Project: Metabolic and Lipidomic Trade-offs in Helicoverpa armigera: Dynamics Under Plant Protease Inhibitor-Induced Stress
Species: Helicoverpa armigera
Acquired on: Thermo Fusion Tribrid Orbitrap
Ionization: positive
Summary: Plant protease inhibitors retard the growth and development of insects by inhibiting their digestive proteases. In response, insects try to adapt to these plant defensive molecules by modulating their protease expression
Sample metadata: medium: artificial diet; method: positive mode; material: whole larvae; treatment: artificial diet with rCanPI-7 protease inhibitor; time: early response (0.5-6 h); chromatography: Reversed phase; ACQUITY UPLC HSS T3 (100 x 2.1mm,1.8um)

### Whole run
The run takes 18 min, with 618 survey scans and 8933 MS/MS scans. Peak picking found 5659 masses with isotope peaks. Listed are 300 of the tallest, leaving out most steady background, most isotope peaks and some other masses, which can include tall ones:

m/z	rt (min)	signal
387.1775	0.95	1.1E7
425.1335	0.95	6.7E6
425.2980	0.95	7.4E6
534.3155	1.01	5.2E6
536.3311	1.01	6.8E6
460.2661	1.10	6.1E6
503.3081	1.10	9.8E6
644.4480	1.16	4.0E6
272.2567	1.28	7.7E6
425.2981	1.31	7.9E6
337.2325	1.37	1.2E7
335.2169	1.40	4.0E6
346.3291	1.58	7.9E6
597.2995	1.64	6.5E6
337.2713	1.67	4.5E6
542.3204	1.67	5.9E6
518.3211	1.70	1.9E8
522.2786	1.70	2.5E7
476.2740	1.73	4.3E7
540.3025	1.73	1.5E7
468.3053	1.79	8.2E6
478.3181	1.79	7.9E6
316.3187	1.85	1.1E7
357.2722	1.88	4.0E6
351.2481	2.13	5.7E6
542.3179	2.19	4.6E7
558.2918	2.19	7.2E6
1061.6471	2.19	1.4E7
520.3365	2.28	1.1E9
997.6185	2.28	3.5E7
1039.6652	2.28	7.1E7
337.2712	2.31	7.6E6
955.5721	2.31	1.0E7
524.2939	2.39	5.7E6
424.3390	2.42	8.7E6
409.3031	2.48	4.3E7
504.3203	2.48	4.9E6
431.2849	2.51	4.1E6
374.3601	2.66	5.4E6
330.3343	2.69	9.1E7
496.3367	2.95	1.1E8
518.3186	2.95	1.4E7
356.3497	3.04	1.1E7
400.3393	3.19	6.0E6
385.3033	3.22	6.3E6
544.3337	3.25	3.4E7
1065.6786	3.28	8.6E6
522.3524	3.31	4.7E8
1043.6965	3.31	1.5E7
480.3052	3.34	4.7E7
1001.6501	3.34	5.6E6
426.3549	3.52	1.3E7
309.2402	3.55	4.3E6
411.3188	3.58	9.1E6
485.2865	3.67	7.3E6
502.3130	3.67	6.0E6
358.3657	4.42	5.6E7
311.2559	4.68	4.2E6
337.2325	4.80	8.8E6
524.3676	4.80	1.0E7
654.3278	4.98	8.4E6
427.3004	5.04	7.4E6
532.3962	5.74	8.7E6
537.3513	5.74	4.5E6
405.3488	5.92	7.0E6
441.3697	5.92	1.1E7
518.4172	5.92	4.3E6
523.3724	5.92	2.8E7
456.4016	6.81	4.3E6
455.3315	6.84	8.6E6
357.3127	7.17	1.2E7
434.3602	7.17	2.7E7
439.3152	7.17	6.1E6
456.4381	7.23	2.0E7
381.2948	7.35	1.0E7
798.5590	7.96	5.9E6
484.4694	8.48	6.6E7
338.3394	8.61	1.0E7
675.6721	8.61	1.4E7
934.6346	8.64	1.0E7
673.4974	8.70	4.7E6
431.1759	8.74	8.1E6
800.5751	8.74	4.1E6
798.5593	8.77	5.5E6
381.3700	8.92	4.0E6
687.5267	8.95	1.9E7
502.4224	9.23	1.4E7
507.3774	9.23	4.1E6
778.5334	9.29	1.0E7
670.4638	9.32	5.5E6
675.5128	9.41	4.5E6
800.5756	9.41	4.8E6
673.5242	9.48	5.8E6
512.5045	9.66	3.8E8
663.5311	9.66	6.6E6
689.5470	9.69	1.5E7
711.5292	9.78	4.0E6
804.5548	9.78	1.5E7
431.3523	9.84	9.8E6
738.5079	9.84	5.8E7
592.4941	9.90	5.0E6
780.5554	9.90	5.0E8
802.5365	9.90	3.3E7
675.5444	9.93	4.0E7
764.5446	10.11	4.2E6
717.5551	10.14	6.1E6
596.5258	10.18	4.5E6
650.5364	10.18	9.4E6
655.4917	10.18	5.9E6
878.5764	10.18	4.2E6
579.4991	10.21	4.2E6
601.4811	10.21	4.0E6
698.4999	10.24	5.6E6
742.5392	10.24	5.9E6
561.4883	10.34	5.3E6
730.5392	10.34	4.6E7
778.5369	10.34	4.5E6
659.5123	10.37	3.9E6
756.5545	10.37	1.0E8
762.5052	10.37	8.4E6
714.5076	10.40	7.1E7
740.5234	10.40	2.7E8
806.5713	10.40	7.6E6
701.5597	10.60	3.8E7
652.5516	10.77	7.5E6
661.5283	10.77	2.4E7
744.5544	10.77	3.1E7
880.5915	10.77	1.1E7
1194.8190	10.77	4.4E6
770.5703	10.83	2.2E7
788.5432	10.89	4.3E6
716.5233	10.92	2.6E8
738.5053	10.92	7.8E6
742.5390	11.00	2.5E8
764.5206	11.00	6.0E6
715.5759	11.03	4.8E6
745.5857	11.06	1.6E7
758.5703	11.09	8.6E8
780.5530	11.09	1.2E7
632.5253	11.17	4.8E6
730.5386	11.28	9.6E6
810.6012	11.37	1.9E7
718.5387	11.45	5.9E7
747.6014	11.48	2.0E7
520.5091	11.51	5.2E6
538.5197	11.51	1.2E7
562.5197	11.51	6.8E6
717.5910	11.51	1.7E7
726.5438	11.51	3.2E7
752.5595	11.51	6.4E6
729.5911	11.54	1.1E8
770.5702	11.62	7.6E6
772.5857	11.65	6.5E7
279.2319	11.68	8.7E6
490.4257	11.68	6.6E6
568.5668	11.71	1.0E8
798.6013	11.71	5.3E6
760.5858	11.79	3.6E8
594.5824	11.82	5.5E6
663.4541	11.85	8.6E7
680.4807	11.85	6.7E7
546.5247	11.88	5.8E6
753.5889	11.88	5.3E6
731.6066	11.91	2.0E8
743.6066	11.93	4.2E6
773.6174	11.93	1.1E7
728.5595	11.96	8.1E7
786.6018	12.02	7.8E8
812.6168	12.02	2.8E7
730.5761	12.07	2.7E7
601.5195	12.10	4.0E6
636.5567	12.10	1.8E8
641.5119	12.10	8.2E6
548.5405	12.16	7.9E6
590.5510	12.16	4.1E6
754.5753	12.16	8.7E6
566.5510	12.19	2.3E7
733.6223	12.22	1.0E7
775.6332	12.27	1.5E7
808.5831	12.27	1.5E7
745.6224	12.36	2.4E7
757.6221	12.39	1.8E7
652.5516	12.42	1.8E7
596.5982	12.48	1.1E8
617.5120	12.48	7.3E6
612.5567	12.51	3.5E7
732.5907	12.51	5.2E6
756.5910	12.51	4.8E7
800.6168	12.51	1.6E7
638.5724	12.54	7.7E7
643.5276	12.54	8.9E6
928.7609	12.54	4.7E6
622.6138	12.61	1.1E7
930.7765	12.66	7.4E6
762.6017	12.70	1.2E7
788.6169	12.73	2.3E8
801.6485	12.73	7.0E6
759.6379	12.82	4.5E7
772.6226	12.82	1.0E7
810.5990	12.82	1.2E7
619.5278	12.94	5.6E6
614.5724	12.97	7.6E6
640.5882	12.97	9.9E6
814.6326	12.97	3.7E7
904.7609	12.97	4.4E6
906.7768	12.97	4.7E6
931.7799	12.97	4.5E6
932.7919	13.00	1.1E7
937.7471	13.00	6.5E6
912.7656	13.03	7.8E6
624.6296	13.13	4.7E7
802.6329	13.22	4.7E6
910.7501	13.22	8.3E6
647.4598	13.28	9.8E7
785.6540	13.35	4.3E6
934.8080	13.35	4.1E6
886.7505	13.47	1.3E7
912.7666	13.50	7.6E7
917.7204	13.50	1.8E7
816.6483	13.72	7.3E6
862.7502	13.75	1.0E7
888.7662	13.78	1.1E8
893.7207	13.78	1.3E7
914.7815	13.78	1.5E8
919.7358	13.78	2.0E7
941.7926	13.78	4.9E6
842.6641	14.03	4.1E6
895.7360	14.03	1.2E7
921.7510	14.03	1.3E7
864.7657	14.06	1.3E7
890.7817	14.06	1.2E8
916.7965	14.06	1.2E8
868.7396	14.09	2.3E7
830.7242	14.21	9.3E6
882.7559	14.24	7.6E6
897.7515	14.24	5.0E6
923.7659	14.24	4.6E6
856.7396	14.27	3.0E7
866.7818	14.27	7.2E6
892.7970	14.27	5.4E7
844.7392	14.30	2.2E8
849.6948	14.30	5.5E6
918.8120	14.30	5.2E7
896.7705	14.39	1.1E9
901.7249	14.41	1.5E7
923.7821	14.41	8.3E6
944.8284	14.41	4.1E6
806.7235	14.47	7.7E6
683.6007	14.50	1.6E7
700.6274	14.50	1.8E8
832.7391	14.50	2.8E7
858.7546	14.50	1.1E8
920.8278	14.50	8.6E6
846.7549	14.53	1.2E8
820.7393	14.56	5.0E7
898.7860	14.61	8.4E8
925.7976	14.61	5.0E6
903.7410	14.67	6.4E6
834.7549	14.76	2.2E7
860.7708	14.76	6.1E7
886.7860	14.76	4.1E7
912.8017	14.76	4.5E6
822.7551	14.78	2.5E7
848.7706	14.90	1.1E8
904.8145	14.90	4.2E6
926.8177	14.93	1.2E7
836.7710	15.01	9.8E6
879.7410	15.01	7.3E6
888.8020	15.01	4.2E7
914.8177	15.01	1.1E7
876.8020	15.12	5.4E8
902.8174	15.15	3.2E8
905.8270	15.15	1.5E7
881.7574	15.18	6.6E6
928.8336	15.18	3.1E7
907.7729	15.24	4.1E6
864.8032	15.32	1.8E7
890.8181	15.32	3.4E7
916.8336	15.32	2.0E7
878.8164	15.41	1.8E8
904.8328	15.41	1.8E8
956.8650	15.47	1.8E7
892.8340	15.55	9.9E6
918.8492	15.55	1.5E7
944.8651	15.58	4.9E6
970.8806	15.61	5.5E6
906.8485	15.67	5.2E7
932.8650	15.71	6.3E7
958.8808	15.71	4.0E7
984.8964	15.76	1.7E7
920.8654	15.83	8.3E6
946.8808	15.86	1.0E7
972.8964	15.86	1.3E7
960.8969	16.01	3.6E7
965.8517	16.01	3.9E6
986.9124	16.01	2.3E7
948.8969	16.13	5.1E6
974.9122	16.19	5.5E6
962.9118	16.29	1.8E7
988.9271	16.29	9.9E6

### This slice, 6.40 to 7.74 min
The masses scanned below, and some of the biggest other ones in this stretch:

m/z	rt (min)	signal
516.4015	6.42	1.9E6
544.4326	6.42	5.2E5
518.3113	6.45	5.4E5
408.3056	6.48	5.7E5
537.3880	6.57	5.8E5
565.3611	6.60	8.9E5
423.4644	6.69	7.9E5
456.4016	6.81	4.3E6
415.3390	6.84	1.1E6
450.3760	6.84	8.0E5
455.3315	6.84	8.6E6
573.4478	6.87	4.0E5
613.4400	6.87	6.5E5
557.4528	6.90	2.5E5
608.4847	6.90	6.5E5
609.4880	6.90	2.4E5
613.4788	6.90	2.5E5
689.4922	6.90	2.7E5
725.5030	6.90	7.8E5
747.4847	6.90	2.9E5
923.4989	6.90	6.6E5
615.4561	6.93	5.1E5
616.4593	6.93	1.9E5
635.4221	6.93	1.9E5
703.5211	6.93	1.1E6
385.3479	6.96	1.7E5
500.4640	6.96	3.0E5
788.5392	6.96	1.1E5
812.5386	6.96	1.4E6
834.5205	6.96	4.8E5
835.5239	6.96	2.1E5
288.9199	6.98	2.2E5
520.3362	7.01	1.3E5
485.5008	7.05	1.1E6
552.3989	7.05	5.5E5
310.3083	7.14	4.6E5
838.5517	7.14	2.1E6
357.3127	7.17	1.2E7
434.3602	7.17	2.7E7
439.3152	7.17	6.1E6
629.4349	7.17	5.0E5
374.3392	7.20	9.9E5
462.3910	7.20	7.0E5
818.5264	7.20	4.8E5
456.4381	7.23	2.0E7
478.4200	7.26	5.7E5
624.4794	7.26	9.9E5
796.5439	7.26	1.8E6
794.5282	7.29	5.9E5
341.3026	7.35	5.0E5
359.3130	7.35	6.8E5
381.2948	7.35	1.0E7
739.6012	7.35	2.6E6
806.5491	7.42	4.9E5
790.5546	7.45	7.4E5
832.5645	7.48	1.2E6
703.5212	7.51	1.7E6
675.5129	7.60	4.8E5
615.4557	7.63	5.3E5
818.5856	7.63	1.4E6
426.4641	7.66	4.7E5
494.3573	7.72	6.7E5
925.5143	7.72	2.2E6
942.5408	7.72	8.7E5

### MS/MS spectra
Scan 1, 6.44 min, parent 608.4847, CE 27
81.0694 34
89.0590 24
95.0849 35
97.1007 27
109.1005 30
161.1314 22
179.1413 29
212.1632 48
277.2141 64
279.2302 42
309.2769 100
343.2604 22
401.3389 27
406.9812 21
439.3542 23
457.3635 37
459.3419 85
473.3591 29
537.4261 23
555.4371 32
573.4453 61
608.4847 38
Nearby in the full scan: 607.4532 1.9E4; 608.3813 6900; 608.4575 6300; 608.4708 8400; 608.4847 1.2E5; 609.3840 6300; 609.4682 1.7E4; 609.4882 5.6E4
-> Tentative composition C36H66NO6+. This ion alone may not settle the call.

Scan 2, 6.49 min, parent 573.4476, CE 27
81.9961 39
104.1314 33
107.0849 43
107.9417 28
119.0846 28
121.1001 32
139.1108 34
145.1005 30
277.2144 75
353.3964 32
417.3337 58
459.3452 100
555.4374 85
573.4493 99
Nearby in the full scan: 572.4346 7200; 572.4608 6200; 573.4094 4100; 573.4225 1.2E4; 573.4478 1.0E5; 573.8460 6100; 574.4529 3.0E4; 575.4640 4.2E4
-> Tentative composition C36H61O5+. A better scan would help confirm this.

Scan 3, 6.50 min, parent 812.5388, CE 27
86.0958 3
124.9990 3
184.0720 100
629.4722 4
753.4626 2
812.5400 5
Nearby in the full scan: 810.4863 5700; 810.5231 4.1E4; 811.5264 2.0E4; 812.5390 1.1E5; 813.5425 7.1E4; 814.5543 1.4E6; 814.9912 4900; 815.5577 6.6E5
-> Tentatively CCCCCC=CCC1OC1CCCCCCCC(=O)OC(COC(=O)CCCCCCCCc1oc(CCC)c(C)c1C)COP(=O)([O-])OCC[N+](C)(C)C or a related isomer (C44H78NO10P, [M+H]+). Likely class: Glycerophospholipids.

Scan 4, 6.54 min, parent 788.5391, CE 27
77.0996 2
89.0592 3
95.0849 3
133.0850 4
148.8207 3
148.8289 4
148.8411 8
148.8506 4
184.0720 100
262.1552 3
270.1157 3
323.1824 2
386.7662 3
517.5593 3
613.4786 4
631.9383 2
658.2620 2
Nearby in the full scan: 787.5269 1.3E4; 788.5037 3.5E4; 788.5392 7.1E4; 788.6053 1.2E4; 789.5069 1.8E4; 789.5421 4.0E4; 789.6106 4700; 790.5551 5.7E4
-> Tentative composition C42H79NO10P+. Likely class: Glycerophospholipids. A better scan would help confirm this.

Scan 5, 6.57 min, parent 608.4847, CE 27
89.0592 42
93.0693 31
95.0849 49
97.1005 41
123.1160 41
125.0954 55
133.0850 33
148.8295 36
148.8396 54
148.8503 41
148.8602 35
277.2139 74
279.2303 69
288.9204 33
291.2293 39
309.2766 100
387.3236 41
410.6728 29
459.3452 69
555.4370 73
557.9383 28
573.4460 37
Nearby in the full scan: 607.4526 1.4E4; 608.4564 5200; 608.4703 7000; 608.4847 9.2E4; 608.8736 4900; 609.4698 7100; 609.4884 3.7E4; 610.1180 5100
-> Tentative composition C36H66NO6+. This ion alone may not settle the call.

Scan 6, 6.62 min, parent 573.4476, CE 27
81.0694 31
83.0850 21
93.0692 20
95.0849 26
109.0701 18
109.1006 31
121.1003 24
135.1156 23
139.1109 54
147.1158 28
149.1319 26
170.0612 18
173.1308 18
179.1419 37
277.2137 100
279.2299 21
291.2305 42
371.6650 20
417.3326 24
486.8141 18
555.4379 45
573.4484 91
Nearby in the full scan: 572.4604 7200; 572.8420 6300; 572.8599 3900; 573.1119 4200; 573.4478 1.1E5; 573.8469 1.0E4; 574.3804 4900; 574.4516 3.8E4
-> Tentative composition C36H61O5+.

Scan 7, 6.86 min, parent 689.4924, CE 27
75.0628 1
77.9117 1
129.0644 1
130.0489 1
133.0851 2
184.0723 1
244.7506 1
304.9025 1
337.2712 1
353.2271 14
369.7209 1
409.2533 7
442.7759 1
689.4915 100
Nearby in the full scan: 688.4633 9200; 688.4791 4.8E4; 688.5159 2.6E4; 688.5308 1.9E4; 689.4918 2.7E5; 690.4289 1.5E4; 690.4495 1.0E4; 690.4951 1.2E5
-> C39H70NaO8+; most likely C39H70O8 as [M+Na]+. No structure assigned. A better scan would help confirm this.

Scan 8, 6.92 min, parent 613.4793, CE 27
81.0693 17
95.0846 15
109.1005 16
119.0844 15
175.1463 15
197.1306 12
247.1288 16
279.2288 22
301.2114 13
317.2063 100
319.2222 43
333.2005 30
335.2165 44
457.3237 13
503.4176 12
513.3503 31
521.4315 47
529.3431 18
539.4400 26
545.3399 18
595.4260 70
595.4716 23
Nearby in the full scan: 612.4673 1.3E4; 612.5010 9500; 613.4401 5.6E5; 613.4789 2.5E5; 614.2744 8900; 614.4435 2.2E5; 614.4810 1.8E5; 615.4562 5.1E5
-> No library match. Formula: undetermined. Small ions: 109.1005 C8H13+, 81.0693 C6H9+. The spectrum may be mixed.

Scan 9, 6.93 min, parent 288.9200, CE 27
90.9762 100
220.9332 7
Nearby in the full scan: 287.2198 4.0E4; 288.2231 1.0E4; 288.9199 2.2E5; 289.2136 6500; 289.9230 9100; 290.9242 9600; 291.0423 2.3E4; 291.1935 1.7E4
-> Likely inorganic or metal-containing ion.

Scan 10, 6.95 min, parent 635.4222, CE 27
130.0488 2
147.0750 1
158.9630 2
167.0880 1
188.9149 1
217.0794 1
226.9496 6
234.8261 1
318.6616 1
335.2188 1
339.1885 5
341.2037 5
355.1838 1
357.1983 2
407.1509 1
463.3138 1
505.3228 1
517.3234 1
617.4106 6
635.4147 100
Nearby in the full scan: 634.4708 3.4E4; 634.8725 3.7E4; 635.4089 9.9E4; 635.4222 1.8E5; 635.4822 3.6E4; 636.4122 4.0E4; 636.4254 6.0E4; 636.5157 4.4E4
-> This mass peaks at the same time as that of scan 1, and the two masses fit one molecule, C36H62O6, as [M+NH4]+ there and [M+2Na-H]+ here. From this scan alone: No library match. Formula: undetermined. Mass differences fit H2O to 617.4106. Small ions: 147.0750 C5H11N2O3+. The spectrum may be mixed.

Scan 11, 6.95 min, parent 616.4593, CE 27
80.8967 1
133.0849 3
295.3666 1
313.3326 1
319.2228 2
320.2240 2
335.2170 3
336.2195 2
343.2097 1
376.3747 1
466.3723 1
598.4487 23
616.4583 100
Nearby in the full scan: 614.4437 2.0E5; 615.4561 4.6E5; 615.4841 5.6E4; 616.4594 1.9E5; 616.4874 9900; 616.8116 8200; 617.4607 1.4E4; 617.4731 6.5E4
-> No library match. Ranked ion formulas (unconfirmed): C34H66NO6S+ 0.47. Mass differences fit H2O to 598.4487.

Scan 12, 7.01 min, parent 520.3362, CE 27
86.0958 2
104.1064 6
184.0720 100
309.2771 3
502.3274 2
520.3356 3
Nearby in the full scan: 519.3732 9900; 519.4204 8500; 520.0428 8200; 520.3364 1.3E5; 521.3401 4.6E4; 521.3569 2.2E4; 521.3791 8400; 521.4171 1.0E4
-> Tentatively the lipid LPC 18:2 (C26H50NO7P, [M+H]+).

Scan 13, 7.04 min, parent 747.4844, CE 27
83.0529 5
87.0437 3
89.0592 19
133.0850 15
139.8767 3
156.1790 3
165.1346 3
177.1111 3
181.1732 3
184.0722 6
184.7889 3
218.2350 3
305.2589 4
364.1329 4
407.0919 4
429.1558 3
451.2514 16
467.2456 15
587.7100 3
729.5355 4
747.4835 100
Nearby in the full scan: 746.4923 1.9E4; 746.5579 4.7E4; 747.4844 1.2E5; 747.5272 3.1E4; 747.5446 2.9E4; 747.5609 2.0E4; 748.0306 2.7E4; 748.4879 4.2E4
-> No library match. Formula: undetermined. Small ions: 89.0592 C4H9O2+, 87.0437 C4H7O2+. Possible markers: 89.0592 (polyethylene glycol unit).

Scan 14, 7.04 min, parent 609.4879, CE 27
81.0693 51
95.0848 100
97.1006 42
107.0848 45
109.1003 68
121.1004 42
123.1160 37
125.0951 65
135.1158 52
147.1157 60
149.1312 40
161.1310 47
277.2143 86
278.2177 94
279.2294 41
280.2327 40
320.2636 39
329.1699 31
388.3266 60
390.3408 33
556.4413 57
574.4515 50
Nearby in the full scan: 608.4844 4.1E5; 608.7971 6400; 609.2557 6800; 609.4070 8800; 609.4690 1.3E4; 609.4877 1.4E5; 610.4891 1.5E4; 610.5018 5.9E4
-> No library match. Formula: undetermined. Small ions: 147.1157 C11H15+, 135.1158 C10H15+, 109.1003 C8H13+, 95.0848 C7H11+, 81.0693 C6H9+.

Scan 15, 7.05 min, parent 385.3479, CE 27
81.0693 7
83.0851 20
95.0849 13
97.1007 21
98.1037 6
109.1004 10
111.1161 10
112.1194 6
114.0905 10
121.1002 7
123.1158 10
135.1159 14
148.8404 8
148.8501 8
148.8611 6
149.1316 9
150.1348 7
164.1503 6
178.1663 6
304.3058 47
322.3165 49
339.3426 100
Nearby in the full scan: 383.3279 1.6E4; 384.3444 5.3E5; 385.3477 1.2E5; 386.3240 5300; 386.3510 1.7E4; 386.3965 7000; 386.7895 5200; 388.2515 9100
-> Ion formula C23H46NO3+; adduct and structure open. The selected precursor is its M+1 isotope peak.

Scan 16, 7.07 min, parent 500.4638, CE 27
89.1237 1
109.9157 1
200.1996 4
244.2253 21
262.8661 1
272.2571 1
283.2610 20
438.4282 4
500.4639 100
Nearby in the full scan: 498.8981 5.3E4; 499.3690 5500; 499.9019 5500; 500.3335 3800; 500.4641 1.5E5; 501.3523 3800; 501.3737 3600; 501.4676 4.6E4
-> C30H62NO4+; most likely C30H61NO4 as [M+H]+. No structure assigned.
Ranked candidates for C30H61NO4 [M+H]+: CCCCCCCCCCCCCCCC(=O)OCCN(CCCCCCCC)CCOCCO (in silico), p=0.20; something else, p=0.80

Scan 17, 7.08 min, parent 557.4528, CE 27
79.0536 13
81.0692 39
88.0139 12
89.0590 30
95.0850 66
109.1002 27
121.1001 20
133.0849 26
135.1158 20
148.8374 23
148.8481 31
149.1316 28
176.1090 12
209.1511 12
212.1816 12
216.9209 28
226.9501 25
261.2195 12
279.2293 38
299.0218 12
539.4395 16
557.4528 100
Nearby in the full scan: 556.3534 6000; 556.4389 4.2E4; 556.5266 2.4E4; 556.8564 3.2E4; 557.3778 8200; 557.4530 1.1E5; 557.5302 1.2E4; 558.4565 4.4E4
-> Ion formula C36H61O4+; adduct and structure open. A better scan would help confirm this.

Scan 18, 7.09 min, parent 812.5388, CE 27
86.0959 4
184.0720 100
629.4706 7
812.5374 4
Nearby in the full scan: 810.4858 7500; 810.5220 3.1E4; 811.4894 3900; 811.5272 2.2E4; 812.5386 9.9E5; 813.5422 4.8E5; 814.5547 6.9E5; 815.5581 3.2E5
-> Tentatively CCCCCC=CCC1OC1CCCCCCCC(=O)OC(COC(=O)CCCCCCCCc1oc(CCC)c(C)c1C)COP(=O)([O-])OCC[N+](C)(C)C or a related isomer (C44H78NO10P, [M+H]+). Likely class: Glycerophospholipids.

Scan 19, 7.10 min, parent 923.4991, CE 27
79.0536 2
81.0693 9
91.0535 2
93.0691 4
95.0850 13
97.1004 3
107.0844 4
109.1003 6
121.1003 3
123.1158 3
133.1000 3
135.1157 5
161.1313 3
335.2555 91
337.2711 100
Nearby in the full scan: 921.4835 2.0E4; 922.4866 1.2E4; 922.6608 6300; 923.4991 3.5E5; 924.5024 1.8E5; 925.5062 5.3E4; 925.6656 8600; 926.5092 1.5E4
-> C45H81O15P2+; most likely C45H80O15P2 as [M+H]+. No structure assigned. Likely class: Glycerophospholipids.

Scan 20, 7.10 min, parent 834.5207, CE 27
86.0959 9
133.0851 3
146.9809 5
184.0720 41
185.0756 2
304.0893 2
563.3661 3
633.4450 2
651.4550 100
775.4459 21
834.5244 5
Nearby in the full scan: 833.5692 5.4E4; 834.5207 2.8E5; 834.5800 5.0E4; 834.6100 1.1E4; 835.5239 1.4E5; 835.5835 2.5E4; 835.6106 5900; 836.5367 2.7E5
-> This mass peaks at the same time as that of scan 3, and the two masses fit one molecule, C44H78NO10P, as [M+H]+ there and [M+Na]+ here. So this ion is probably C44H78NNaO10P+.

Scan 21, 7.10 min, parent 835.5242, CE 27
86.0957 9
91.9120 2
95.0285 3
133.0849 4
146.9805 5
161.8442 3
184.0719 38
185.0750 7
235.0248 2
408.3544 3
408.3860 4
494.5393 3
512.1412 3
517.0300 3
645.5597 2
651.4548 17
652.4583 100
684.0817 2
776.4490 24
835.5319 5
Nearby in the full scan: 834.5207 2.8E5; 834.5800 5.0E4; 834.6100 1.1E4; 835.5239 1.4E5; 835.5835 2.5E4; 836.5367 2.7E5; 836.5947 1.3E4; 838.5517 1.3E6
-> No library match. Formula: undetermined. Mass differences fit C3H9N to 776.4490. Small ions: 86.0957 C5H12N+.

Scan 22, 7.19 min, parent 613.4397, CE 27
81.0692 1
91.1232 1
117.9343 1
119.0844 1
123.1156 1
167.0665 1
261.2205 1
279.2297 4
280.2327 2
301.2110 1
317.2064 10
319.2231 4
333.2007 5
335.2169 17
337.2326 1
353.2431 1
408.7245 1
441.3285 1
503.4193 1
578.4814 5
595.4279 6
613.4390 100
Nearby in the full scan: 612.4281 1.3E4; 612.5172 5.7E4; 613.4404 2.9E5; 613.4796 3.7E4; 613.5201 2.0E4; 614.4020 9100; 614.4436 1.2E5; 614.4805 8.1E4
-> This mass peaks at the same time as that of scan 1, and together they fit one molecule, C36H62O6, as [M+NH4]+ there and [M+Na]+ here. That would make the ion C36H62NaO6+.

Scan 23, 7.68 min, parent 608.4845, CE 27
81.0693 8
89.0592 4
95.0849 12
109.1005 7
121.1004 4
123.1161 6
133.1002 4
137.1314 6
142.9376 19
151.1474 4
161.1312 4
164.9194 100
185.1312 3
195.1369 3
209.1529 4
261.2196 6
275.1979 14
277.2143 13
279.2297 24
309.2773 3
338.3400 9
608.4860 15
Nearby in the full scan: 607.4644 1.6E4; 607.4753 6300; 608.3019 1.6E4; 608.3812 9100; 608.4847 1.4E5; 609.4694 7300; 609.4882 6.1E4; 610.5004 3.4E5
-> Tentative composition C36H66NO6+. A better scan would help confirm this. Much of the strong signal is not assigned to this ion.

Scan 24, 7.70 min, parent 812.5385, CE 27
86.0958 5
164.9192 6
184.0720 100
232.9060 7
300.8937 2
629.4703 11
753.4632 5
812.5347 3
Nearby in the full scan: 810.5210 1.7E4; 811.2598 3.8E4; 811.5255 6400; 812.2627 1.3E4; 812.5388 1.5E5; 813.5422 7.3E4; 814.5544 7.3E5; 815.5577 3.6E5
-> Tentatively CCCCCC=CCC1OC1CCCCCCCC(=O)OC(COC(=O)CCCCCCCCc1oc(CCC)c(C)c1C)COP(=O)([O-])OCC[N+](C)(C)C or a related isomer (C44H78NO10P, [M+H]+).

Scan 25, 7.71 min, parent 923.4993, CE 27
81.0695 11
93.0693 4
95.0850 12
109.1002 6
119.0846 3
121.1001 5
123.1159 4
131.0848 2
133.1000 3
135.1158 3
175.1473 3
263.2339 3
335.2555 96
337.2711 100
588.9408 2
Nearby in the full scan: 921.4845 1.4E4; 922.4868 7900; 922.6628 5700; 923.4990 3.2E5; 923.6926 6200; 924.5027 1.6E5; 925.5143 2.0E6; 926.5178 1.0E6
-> C45H81O15P2+; most likely C45H80O15P2 as [M+H]+. No structure assigned. Likely class: Glycerophospholipids.

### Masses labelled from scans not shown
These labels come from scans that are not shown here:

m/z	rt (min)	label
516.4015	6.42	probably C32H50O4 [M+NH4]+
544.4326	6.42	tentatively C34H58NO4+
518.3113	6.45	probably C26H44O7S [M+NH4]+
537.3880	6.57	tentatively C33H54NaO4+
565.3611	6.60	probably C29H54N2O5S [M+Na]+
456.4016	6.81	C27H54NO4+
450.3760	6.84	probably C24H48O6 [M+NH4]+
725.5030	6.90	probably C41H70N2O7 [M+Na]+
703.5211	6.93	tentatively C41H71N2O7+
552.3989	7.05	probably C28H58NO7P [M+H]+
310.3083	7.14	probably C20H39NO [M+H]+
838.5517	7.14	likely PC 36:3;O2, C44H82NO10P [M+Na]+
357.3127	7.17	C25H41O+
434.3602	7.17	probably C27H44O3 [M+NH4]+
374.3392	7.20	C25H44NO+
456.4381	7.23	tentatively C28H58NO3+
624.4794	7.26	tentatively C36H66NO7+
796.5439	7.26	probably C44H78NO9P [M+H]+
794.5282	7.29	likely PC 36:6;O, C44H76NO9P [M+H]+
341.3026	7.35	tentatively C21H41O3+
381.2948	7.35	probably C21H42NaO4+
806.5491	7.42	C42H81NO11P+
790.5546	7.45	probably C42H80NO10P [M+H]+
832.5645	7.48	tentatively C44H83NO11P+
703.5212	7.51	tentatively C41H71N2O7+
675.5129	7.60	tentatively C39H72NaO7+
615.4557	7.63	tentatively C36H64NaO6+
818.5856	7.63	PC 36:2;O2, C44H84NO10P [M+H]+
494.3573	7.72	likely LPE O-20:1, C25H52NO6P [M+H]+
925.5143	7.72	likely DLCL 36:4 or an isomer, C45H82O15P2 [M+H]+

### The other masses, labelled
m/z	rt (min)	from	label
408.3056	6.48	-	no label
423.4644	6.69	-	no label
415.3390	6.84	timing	probably [M+H-H2O]+ of the molecule that gives 450.3760 (C24H48O6)
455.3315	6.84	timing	probably [M+Na]+ of the molecule that gives 450.3760 (C24H48O6)
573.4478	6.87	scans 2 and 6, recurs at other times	tentatively C36H61O5+ (perhaps background, or a peak's tail)
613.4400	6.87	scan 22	tentatively C36H62NaO6+, which with 608.4847 and 635.4221 fits [M+Na]+ of C36H62O6
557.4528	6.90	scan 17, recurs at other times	probably C36H61O4+ (perhaps background, or a peak's tail)
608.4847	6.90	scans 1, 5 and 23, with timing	probably [M+NH4]+ of the molecule that gives 613.4400 (tentatively C36H62O6)
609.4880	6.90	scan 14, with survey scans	probably an isotope peak of 608.4847
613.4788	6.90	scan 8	no label
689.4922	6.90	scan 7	probably C39H70O8 [M+Na]+
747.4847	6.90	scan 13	no label
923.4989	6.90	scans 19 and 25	probably C45H80O15P2 [M+H]+
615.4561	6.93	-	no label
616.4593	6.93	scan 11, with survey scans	probably an isotope peak of 615.4561
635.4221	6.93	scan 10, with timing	probably [M+2Na-H]+ of the molecule that gives 613.4400 (tentatively C36H62O6)
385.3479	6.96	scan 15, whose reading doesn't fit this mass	no label
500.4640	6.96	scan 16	probably C30H61NO4 [M+H]+
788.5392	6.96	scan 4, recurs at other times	tentatively C42H79NO10P+ (perhaps background, or a peak's tail)
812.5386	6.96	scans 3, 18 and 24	tentatively CCCCCC=CCC1OC1CCCCCCCC(=O)OC(COC(=O)CCCCCCCCc1oc(CCC)c(C)c1C)COP(=O)([O-])OCC[N+](C)(C)C or an isomer, C44H78NO10P [M+H]+
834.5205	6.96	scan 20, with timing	probably [M+Na]+ of the molecule that gives 812.5386 (C44H78NO10P)
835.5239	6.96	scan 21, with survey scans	probably an isotope peak of 834.5205
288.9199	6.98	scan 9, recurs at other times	probably an inorganic or metal-containing ion (perhaps background, or a peak's tail)
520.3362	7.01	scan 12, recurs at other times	tentatively LPC 18:2, C26H50NO7P [M+H]+ (perhaps background, or a peak's tail)
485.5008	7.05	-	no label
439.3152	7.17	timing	probably [M+Na]+ of the molecule that gives 434.3602 (C27H44O3)
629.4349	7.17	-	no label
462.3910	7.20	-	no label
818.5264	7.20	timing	probably [M+Na]+ of the molecule that gives 796.5439 (C44H78NO9P)
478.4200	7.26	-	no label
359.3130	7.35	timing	probably [M+H]+ of the molecule that gives 381.2948 (C21H42O4)
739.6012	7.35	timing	probably [2M+Na]+ of the molecule that gives 381.2948 (C21H42O4)
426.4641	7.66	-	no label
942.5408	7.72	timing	probably [M+NH4]+ of the molecule that gives 925.5143 (likely DLCL 36:4 or an isomer)

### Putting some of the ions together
- At 6.84 min, 3 masses probably come from one molecule, C24H48O6: 450.3760 [M+NH4]+, 455.3315 [M+Na]+ and 415.3390 [M+H-H2O]+.
- At 6.87 min, 3 masses probably come from one molecule, C36H62O6: 613.4400 [M+Na]+, 608.4847 [M+NH4]+ and 635.4221 [M+2Na-H]+.
- At 6.96 min, 2 masses probably come from one molecule, tentatively CCCCCC=CCC1OC1CCCCCCCC(=O)OC(COC(=O)CCCCCCCCc1oc(CCC)c(C)c1C)COP(=O)([O-])OCC[N+](C)(C)C or an isomer (C44H78NO10P): 812.5386 [M+H]+ and 834.5205 [M+Na]+.
- At 7.17 min, 2 masses probably come from one molecule, C27H44O3: 434.3602 [M+NH4]+ and 439.3152 [M+Na]+.
- At 7.26 min, 2 masses probably come from one molecule, C44H78NO9P: 796.5439 [M+H]+ and 818.5264 [M+Na]+.
- At 7.35 min, 3 masses probably come from one molecule, C21H42O4: 381.2948 [M+Na]+, 359.3130 [M+H]+ and 739.6012 [2M+Na]+.
- At 7.72 min, 2 masses probably come from one molecule, likely DLCL 36:4 or an isomer (C45H82O15P2): 925.5143 [M+H]+ and 942.5408 [M+NH4]+.